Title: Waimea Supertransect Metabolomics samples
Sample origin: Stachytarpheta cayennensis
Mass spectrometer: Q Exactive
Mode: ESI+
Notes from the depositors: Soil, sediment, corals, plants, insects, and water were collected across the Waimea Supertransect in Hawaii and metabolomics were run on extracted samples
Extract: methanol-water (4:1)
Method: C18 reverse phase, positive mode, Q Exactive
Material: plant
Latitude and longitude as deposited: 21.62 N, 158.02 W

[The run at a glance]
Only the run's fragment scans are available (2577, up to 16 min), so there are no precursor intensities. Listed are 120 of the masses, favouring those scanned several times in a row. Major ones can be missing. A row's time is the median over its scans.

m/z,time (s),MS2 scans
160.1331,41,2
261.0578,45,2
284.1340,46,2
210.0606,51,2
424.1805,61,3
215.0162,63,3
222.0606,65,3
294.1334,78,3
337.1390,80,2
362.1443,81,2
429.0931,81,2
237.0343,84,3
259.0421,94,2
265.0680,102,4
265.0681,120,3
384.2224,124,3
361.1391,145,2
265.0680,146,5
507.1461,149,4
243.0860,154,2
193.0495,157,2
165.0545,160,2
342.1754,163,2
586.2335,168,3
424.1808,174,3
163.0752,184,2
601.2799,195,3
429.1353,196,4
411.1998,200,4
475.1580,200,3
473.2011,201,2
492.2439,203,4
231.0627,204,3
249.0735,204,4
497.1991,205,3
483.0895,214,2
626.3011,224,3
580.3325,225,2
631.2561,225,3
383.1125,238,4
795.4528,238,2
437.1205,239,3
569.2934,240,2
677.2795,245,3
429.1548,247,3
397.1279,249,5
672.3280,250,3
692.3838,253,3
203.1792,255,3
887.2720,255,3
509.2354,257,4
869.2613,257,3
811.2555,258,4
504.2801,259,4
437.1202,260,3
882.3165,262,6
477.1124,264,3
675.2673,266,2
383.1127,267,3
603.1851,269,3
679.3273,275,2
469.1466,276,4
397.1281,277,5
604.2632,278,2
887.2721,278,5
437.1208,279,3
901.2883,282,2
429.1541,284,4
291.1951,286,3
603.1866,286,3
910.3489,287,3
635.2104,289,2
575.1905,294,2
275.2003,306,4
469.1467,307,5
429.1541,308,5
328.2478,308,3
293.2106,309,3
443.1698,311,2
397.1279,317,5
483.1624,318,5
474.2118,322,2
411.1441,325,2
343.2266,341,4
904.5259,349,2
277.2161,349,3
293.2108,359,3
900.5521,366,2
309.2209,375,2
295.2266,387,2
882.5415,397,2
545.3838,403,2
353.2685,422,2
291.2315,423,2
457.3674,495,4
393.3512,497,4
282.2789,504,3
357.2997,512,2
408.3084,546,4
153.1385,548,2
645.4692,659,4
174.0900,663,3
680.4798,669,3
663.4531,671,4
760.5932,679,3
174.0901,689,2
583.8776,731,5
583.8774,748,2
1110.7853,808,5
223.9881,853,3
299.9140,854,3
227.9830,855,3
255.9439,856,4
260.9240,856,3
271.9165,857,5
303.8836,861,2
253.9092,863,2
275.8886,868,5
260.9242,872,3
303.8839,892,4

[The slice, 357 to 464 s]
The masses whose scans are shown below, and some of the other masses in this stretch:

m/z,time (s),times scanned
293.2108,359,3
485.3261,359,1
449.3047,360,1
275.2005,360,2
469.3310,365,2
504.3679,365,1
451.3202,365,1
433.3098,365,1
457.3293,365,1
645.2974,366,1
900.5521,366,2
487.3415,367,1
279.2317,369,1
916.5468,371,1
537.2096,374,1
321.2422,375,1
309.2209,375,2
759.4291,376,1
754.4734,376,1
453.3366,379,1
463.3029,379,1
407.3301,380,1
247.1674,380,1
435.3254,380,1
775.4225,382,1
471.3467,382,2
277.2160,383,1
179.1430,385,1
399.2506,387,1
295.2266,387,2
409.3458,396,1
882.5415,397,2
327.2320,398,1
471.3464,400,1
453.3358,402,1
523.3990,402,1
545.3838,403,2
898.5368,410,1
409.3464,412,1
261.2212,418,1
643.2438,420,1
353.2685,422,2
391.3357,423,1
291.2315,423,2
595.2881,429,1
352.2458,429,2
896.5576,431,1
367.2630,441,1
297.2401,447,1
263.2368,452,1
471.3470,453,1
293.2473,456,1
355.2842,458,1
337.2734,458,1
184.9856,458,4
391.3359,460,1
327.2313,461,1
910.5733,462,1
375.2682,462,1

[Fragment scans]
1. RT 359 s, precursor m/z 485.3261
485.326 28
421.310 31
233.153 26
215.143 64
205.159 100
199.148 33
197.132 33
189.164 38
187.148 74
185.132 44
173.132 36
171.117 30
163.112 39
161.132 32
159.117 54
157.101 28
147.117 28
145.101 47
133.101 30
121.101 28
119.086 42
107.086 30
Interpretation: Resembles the [M+H-H2O]+ spectrum of arjunic acid (CC1(C)CCC2(C(=O)O)CCC3(C)C(=CCC4C5(C)CC(O)C(O)C(C)(C)C5CCC43C)C2C1O, m/z 471.3469); the precursor differs by +O -H2. Ion formula C30H45O5+. Probably CH2 oxidized to a carbonyl; the site is not known. Treat the relationship as a lead only.
Fragment ions: 107.086 C8H11+ | 119.086 C9H11+ | 121.101 C9H13+ | 133.101 C10H13+ | 145.101 C11H13+ | 147.117 C11H15+ | 157.101 C12H13+ | 159.117 C12H15+ | 161.132 C12H17+ | 163.112 C11H15O+ | 171.117 C13H15+ | 173.132 C13H17+ | 185.132 C14H17+ | 187.148 C14H19+ | 189.164 C14H21+ | 205.159 C14H21O+ | 215.143 C15H19O+ | 421.310 C29H41O2+ | 485.326 C30H45O5+ (precursor)

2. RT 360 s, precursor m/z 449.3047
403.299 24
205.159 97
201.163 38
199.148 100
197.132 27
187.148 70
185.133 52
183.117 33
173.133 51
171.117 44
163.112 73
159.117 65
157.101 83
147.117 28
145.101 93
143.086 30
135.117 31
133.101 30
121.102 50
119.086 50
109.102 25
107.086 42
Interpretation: The ion is C30H41O3+. (p = 1.00).
Fragment ions: 107.086 C8H11+ | 109.102 C8H13+ | 119.086 C9H11+ | 121.102 C9H13+ | 133.101 C10H13+ | 135.117 C10H15+ | 143.086 C11H11+ | 145.101 C11H13+ | 147.117 C11H15+ | 157.101 C12H13+ | 159.117 C12H15+ | 163.112 C11H15O+ | 171.117 C13H15+ | 173.133 C13H17+ | 183.117 C14H15+ | 185.133 C14H17+ | 187.148 C14H19+ | 197.132 C15H17+ | 199.148 C15H19+ | 205.159 C14H21O+ | 403.299 C29H39O+

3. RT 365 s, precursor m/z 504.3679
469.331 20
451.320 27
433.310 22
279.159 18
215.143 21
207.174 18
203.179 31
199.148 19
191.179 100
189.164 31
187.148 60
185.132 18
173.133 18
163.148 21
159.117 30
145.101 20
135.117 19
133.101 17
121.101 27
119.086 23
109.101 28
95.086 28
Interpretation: The ion is C30H50NO5+. (p = 0.99).
Fragment ions: 95.086 C7H11+ | 109.101 C8H13+ | 119.086 C9H11+ | 121.101 C9H13+ | 133.101 C10H13+ | 135.117 C10H15+ | 145.101 C11H13+ | 159.117 C12H15+ | 163.148 C12H19+ | 173.133 C13H17+ | 185.132 C14H17+ | 187.148 C14H19+ | 189.164 C14H21+ | 191.179 C14H23+ | 199.148 C15H19+ | 203.179 C15H23+ | 207.174 C14H23O+ | 215.143 C15H19O+ | 279.159 C16H23O4+ | 433.310 C30H41O2+ | 451.320 C30H43O3+ | 469.331 C30H45O4+

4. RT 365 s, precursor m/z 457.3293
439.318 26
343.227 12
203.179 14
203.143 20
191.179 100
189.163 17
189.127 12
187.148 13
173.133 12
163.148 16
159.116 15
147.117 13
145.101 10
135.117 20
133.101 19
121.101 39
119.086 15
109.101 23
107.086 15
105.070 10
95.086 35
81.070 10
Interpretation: The ion is C29H45O4+. (p = 0.99).
Fragment ions: 81.070 C6H9+ | 95.086 C7H11+ | 105.070 C8H9+ | 107.086 C8H11+ | 109.101 C8H13+ | 119.086 C9H11+ | 121.101 C9H13+ | 133.101 C10H13+ | 135.117 C10H15+ | 145.101 C11H13+ | 147.117 C11H15+ | 159.116 C12H15+ | 163.148 C12H19+ | 173.133 C13H17+ | 187.148 C14H19+ | 189.127 C13H17O+ | 189.163 C14H21+ | 191.179 C14H23+ | 203.143 C14H19O+ | 203.179 C15H23+ | 343.227 C22H31O3+
Chance of each structure for C29H44O4 [M+H]+: CC(C)=CCCC1=C2C(CC3(C)C2CC(O)C2C4(C)CCC(O)C(C)C4CCC23C)OC1=O, p=0.10 | not listed, p=0.90

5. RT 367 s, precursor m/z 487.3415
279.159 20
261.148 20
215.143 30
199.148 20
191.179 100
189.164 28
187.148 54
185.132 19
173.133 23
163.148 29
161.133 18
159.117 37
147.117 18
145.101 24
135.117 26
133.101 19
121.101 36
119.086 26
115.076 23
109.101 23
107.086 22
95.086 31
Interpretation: Level 3: related to the [M+H]+ ion of Machaerogenin, CC1(CO)CC2C3=CCC4C5(C)CCC(O)C(C)(C)C5CCC4(C)C3(C)CCC23CC1OC3=O, with +O (+15.9949 Da). So [M+H]+ of C30H46O5. The formula is firmer than the structure.
Fragment ions: 95.086 C7H11+ | 107.086 C8H11+ | 109.101 C8H13+ | 119.086 C9H11+ | 121.101 C9H13+ | 133.101 C10H13+ | 135.117 C10H15+ | 145.101 C11H13+ | 147.117 C11H15+ | 159.117 C12H15+ | 161.133 C12H17+ | 163.148 C12H19+ | 173.133 C13H17+ | 185.132 C14H17+ | 187.148 C14H19+ | 189.164 C14H21+ | 191.179 C14H23+ | 199.148 C15H19+ | 215.143 C15H19O+ | 261.148 C16H21O3+

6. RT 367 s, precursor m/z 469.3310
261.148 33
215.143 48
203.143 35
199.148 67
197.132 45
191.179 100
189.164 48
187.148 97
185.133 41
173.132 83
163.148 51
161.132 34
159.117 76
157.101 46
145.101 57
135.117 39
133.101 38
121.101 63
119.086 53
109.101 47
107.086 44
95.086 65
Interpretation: Elutes with scan 5, and together they fit one molecule, C30H46O5, as [M+H]+ there and [M+H-H2O]+ here. The ion is then C30H45O4+.
Fragment ions: 95.086 C7H11+ | 107.086 C8H11+ | 109.101 C8H13+ | 119.086 C9H11+ | 121.101 C9H13+ | 133.101 C10H13+ | 135.117 C10H15+ | 145.101 C11H13+ | 157.101 C12H13+ | 159.117 C12H15+ | 161.132 C12H17+ | 163.148 C12H19+ | 173.132 C13H17+ | 185.133 C14H17+ | 187.148 C14H19+ | 189.164 C14H21+ | 191.179 C14H23+ | 197.132 C15H17+ | 199.148 C15H19+ | 203.143 C14H19O+ | 215.143 C15H19O+

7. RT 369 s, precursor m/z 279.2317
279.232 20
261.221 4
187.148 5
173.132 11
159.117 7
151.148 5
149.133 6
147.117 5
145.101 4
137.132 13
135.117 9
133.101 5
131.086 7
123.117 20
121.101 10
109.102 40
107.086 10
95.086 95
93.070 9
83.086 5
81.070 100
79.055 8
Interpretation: Lipid FA 18:3 (C18H30O2, [M+H]+), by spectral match. Class: fatty acid.
Fragment ions: 79.055 C6H7+ | 81.070 C6H9+ | 83.086 C6H11+ | 93.070 C7H9+ | 95.086 C7H11+ | 107.086 C8H11+ | 109.102 C8H13+ | 121.101 C9H13+ | 123.117 C9H15+ | 131.086 C10H11+ | 133.101 C10H13+ | 135.117 C10H15+ | 137.132 C10H17+ | 145.101 C11H13+ | 147.117 C11H15+ | 149.133 C11H17+ | 151.148 C11H19+ | 261.221 C18H29O+ | 279.232 C18H31O2+ (precursor)

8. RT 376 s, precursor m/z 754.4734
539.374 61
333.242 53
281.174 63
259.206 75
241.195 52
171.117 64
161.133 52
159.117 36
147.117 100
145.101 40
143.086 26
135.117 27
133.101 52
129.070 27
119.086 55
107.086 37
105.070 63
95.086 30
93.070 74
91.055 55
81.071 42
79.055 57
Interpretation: Tentative composition C40H68NO12+. Another ion of the same compound would help confirm this. (p = 0.68).
Fragment ions: 79.055 C6H7+ | 81.071 C6H9+ | 91.055 C7H7+ | 93.070 C7H9+ | 95.086 C7H11+ | 105.070 C8H9+ | 107.086 C8H11+ | 119.086 C9H11+ | 129.070 C10H9+ | 133.101 C10H13+ | 135.117 C10H15+ | 143.086 C11H11+ | 145.101 C11H13+ | 147.117 C11H15+ | 159.117 C12H15+ | 161.133 C12H17+ | 171.117 C13H15+ | 241.195 C18H25+ | 259.206 C18H27O+ | 281.174 C16H25O4+ | 333.242 C21H33O3+

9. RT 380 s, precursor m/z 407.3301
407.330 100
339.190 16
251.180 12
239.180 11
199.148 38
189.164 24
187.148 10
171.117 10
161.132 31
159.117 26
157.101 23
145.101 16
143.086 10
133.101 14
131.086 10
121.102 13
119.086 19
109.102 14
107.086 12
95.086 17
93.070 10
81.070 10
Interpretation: The ion is C29H43O+. (p = 0.99).
Fragment ions: 81.070 C6H9+ | 93.070 C7H9+ | 95.086 C7H11+ | 107.086 C8H11+ | 109.102 C8H13+ | 119.086 C9H11+ | 121.102 C9H13+ | 131.086 C10H11+ | 133.101 C10H13+ | 143.086 C11H11+ | 145.101 C11H13+ | 157.101 C12H13+ | 159.117 C12H15+ | 161.132 C12H17+ | 171.117 C13H15+ | 187.148 C14H19+ | 189.164 C14H21+ | 199.148 C15H19+ | 239.180 C18H23+ | 251.180 C19H23+ | 407.330 C29H43O+ (precursor)

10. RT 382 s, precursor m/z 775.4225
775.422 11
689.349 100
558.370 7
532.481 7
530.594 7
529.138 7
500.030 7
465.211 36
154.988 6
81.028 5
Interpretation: Tentative composition C40H64NaO13+. A better scan would help confirm this.

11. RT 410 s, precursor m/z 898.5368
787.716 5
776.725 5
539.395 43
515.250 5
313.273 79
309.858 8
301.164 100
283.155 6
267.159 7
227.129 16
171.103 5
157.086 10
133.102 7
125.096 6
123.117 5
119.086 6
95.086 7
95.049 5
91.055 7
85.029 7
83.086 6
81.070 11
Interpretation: Ion C43H80NO18+, likely [M+NH4]+ of C43H76O18; structure open. (p = 0.85).
Fragment ions: 81.070 C6H9+ | 83.086 C6H11+ | 85.029 C4H5O2+ | 91.055 C7H7+ | 95.049 C6H7O+ | 95.086 C7H11+ | 119.086 C9H11+ | 123.117 C9H15+ | 125.096 C8H13O+ | 133.102 C10H13+ | 157.086 C8H13O3+ | 171.103 C9H15O3+ | 227.129 C12H19O4+ | 267.159 C15H23O4+ | 283.155 C15H23O5+ | 313.273 C19H37O3+ | 539.395 C31H55O7+

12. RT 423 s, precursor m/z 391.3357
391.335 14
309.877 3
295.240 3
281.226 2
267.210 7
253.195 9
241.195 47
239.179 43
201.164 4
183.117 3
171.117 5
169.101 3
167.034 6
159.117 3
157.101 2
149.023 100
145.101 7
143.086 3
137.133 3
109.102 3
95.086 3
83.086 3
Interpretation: Tentative composition C29H43+. Another ion of the same compound would help confirm this.

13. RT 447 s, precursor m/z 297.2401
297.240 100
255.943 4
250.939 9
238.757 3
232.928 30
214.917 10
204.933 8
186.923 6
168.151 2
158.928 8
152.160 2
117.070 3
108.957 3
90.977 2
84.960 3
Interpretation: Likely inorganic or metal-containing ion. (p = 0.80)

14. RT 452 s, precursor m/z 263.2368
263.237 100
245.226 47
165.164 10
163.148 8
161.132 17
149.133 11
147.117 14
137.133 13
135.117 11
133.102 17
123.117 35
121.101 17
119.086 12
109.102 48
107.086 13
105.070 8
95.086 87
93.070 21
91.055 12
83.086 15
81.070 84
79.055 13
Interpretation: The ion is C18H31O+. (p = 1.00). Likely class: Fatty Acyls.
Fragment ions: 79.055 C6H7+ | 81.070 C6H9+ | 83.086 C6H11+ | 91.055 C7H7+ | 93.070 C7H9+ | 95.086 C7H11+ | 105.070 C8H9+ | 107.086 C8H11+ | 109.102 C8H13+ | 119.086 C9H11+ | 121.101 C9H13+ | 123.117 C9H15+ | 133.102 C10H13+ | 135.117 C10H15+ | 137.133 C10H17+ | 147.117 C11H15+ | 149.133 C11H17+ | 161.132 C12H17+ | 163.148 C12H19+ | 165.164 C12H21+ | 245.226 C18H29+ | 263.237 C18H31O+ (precursor)

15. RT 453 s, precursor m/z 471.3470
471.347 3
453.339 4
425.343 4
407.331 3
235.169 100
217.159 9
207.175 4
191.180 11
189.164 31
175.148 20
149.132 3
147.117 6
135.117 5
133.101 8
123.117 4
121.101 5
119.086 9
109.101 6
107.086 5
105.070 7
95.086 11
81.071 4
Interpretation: Level 3: C30H46O4 | [M+H]+ | enoxolone or isomer | CC1(C(=O)O)CCC2(C)CCC3(C)C(=CC(=O)C4C5(C)CCC(O)C(C)(C)C5CCC43C)C2C1 Could also be CC1(C(=O)O)CCC2(C)CCC3(C)C(=C2C1)CC(=O)C1C2(C)CCC(O)C(C)(C)C2CCC13C. Class: Prenol lipids.
Fragment ions: 95.086 C7H11+ | 107.086 C8H11+ | 109.101 C8H13+ | 119.086 C9H11+ | 121.101 C9H13+ | 123.117 C9H15+ | 133.101 C10H13+ | 135.117 C10H15+ | 175.148 C13H19+ | 189.164 C14H21+ | 191.180 C14H23+ | 207.175 C14H23O+ | 217.159 C15H21O+ | 235.169 C15H23O2+ | 407.331 C29H43O+ | 471.347 C30H47O4+ (precursor)

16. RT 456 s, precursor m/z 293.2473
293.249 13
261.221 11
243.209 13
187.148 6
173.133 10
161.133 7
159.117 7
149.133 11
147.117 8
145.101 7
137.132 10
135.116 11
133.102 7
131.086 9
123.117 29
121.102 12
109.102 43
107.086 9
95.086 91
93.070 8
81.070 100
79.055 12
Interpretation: A weak lead: FA 18:3 methyl ester, C19H32O2, [M+H]+. (p = 0.54).
Fragment ions: 79.055 C6H7+ | 81.070 C6H9+ | 93.070 C7H9+ | 95.086 C7H11+ | 107.086 C8H11+ | 109.102 C8H13+ | 121.102 C9H13+ | 123.117 C9H15+ | 131.086 C10H11+ | 133.102 C10H13+ | 135.116 C10H15+ | 137.132 C10H17+ | 145.101 C11H13+ | 147.117 C11H15+ | 149.133 C11H17+ | 159.117 C12H15+ | 161.133 C12H17+ | 261.221 C18H29O+ | 293.249 C19H33O2+ (precursor)

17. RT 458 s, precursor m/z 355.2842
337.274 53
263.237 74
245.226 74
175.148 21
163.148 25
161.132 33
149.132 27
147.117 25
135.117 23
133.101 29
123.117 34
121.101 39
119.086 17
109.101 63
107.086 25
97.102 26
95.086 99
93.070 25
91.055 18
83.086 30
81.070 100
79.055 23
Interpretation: Ion C21H39O4+, likely [M+H]+ of C21H38O4; structure open. (p = 0.95).
Fragment ions: 79.055 C6H7+ | 81.070 C6H9+ | 83.086 C6H11+ | 91.055 C7H7+ | 93.070 C7H9+ | 95.086 C7H11+ | 97.102 C7H13+ | 107.086 C8H11+ | 109.101 C8H13+ | 119.086 C9H11+ | 121.101 C9H13+ | 123.117 C9H15+ | 133.101 C10H13+ | 135.117 C10H15+ | 147.117 C11H15+ | 149.132 C11H17+ | 161.132 C12H17+ | 163.148 C12H19+ | 175.148 C13H19+ | 245.226 C18H29+ | 263.237 C18H31O+ | 337.274 C21H37O3+

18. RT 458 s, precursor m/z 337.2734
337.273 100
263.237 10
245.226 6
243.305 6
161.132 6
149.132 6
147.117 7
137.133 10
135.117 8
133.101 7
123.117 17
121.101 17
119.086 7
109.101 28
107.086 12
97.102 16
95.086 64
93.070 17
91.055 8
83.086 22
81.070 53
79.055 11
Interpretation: Appears at about the same time as scan 17, and the two masses fit one molecule, C21H38O4, as [M+H]+ there and [M+H-H2O]+ here. So this ion is probably C21H37O3+.
Fragment ions: 79.055 C6H7+ | 81.070 C6H9+ | 83.086 C6H11+ | 91.055 C7H7+ | 93.070 C7H9+ | 95.086 C7H11+ | 97.102 C7H13+ | 107.086 C8H11+ | 109.101 C8H13+ | 119.086 C9H11+ | 121.101 C9H13+ | 123.117 C9H15+ | 133.101 C10H13+ | 135.117 C10H15+ | 137.133 C10H17+ | 147.117 C11H15+ | 149.132 C11H17+ | 161.132 C12H17+ | 245.226 C18H29+ | 263.237 C18H31O+ | 337.273 C21H37O3+ (precursor)

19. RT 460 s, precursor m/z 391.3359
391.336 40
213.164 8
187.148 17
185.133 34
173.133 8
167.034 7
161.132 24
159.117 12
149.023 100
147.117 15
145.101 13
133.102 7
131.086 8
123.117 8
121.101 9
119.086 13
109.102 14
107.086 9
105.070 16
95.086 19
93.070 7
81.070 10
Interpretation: Fragments with one fitting formula: 173.133 C13H17+, 161.132 C12H17+, 159.117 C12H15+, 147.117 C11H15+, 145.101 C11H13+, 133.102 C10H13+, 131.086 C10H11+, 123.117 C9H15+, 121.101 C9H13+, 119.086 C9H11+, 109.102 C8H13+, 107.086 C8H11+, 105.070 C8H9+, 95.086 C7H11+, 93.070 C7H9+, 81.070 C6H9+. Formula: undetermined. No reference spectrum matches.

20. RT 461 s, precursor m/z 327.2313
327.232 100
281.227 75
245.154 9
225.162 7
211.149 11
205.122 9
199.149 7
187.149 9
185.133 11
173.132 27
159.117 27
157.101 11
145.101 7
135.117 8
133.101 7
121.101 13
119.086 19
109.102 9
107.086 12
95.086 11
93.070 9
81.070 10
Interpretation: The ion is C22H31O2+. (p = 0.99).
Fragment ions: 81.070 C6H9+ | 93.070 C7H9+ | 95.086 C7H11+ | 107.086 C8H11+ | 109.102 C8H13+ | 119.086 C9H11+ | 121.101 C9H13+ | 133.101 C10H13+ | 135.117 C10H15+ | 145.101 C11H13+ | 157.101 C12H13+ | 159.117 C12H15+ | 173.132 C13H17+ | 185.133 C14H17+ | 187.149 C14H19+ | 199.149 C15H19+ | 205.122 C13H17O2+ | 211.149 C16H19+ | 245.154 C16H21O2+ | 281.227 C21H29+ | 327.232 C22H31O2+ (precursor)

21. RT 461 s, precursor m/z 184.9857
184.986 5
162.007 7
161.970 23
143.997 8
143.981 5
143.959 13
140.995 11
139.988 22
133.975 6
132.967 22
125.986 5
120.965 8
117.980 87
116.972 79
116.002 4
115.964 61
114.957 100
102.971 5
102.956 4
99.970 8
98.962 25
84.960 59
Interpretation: Likely inorganic or metal-containing ion. (p = 0.80)

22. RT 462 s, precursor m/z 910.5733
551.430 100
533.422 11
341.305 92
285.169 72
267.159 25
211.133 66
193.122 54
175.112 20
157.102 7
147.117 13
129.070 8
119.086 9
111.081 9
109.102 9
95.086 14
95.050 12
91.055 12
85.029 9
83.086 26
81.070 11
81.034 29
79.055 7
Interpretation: Ion C45H84NO17+, likely [M+NH4]+ of C45H80O17; structure open. (p = 0.81).
Fragment ions: 79.055 C6H7+ | 81.034 C5H5O+ | 81.070 C6H9+ | 83.086 C6H11+ | 85.029 C4H5O2+ | 91.055 C7H7+ | 95.050 C6H7O+ | 95.086 C7H11+ | 109.102 C8H13+ | 111.081 C7H11O+ | 119.086 C9H11+ | 129.070 C10H9+ | 147.117 C11H15+ | 157.102 C12H13+ | 175.112 C12H15O+ | 193.122 C12H17O2+ | 211.133 C12H19O3+ | 267.159 C15H23O4+ | 285.169 C15H25O5+ | 341.305 C21H41O3+ | 533.422 C33H57O5+ | 551.430 C33H59O6+

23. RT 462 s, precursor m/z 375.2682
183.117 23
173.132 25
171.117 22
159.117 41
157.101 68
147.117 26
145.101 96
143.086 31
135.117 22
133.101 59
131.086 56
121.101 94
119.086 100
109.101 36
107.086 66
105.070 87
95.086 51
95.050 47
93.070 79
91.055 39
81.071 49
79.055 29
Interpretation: Tentative composition C27H35O+. (p = 0.74).
Fragment ions: 79.055 C6H7+ | 81.071 C6H9+ | 91.055 C7H7+ | 93.070 C7H9+ | 95.050 C6H7O+ | 95.086 C7H11+ | 105.070 C8H9+ | 107.086 C8H11+ | 109.101 C8H13+ | 119.086 C9H11+ | 121.101 C9H13+ | 131.086 C10H11+ | 133.101 C10H13+ | 135.117 C10H15+ | 143.086 C11H11+ | 145.101 C11H13+ | 147.117 C11H15+ | 157.101 C12H13+ | 159.117 C12H15+ | 171.117 C13H15+ | 173.132 C13H17+ | 183.117 C14H15+
Chance of each structure: 3-hydroxy-10'-apo-alpha-carotenal, CC(C=CC=O)=CC=CC=C(C)C=CC=C(C)C=CC1C(C)=CC(O)CC1(C)C as [M+H-H2O]+, p=0.13 | CC(C=CC=O)=CC=CC=C(C)C=CC=C(C)C=CC1C(C)=CC=CC1(C)C as [M+H]+ (in silico), p=0.09 | not listed, p=0.78

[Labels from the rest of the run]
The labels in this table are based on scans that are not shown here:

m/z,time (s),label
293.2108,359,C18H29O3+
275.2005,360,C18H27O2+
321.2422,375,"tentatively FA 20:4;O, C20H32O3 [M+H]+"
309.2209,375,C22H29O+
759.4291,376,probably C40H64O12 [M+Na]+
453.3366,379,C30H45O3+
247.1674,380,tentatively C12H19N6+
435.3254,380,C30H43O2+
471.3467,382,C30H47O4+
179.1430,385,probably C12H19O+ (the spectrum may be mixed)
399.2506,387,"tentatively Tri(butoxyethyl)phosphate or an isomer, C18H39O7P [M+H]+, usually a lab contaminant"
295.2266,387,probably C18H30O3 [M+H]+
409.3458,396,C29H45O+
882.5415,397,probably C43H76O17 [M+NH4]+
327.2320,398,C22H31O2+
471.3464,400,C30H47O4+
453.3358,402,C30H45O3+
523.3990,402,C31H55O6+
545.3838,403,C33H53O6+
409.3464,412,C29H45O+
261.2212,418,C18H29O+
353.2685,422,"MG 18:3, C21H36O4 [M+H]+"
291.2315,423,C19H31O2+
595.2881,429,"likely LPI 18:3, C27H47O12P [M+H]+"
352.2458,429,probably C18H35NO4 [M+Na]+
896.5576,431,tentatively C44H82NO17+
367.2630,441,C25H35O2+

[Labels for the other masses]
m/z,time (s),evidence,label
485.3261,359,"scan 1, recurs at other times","C30H45O5+ (perhaps background, or a peak's tail)"
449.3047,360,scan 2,C30H41O3+
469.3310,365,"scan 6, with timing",probably [M+H-H2O]+ of the molecule that gives 487.3415 (C30H46O5)
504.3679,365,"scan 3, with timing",probably [M+NH4]+ of the molecule that gives 487.3415 (C30H46O5)
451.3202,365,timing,probably [M+H-2H2O]+ of the molecule that gives 487.3415 (C30H46O5)
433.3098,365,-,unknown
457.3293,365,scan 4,C29H45O4+
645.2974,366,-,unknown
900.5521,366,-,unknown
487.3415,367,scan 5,probably C30H46O5 [M+H]+
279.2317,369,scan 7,"putatively FA 18:3, C18H30O2 [M+H]+"
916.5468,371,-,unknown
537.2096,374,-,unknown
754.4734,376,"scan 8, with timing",probably [M+NH4]+ of the molecule that gives 759.4291 (C40H64O12)
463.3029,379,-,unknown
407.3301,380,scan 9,C29H43O+
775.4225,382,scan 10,tentatively C40H64NaO13+
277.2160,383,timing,probably [M+H-H2O]+ of the molecule that gives 295.2266 (C18H30O3)
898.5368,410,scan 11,probably C43H76O18 [M+NH4]+
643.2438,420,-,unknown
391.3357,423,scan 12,tentatively C29H43+
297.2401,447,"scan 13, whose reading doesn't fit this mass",unknown
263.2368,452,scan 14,C18H31O+
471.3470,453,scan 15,"tentatively enoxolone or an isomer, C30H46O4 [M+H]+"
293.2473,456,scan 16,"tentatively FA 18:3 methyl ester, C19H32O2 [M+H]+"
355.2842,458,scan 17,probably C21H38O4 [M+H]+
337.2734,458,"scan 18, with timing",probably [M+H-H2O]+ of the molecule that gives 355.2842 (C21H38O4)
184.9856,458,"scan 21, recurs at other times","probably an inorganic or metal-containing ion (perhaps background, or a peak's tail)"
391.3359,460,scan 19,unknown
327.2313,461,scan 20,C22H31O2+
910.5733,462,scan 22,probably C45H80O17 [M+NH4]+
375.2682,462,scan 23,tentatively C27H35O+

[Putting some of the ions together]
- At 367 s, 4 masses probably come from one molecule, C30H46O5: 487.3415 [M+H]+, 504.3679 [M+NH4]+, 469.3310 [M+H-H2O]+ and 451.3202 [M+H-2H2O]+.
- At 376 s, 2 masses probably come from one molecule, C40H64O12: 759.4291 [M+Na]+ and 754.4734 [M+NH4]+.
- At 387 s, 2 masses probably come from one molecule, C18H30O3: 295.2266 [M+H]+ and 277.2160 [M+H-H2O]+.
- At 458 s, 2 masses probably come from one molecule, C21H38O4: 355.2842 [M+H]+ and 337.2734 [M+H-H2O]+.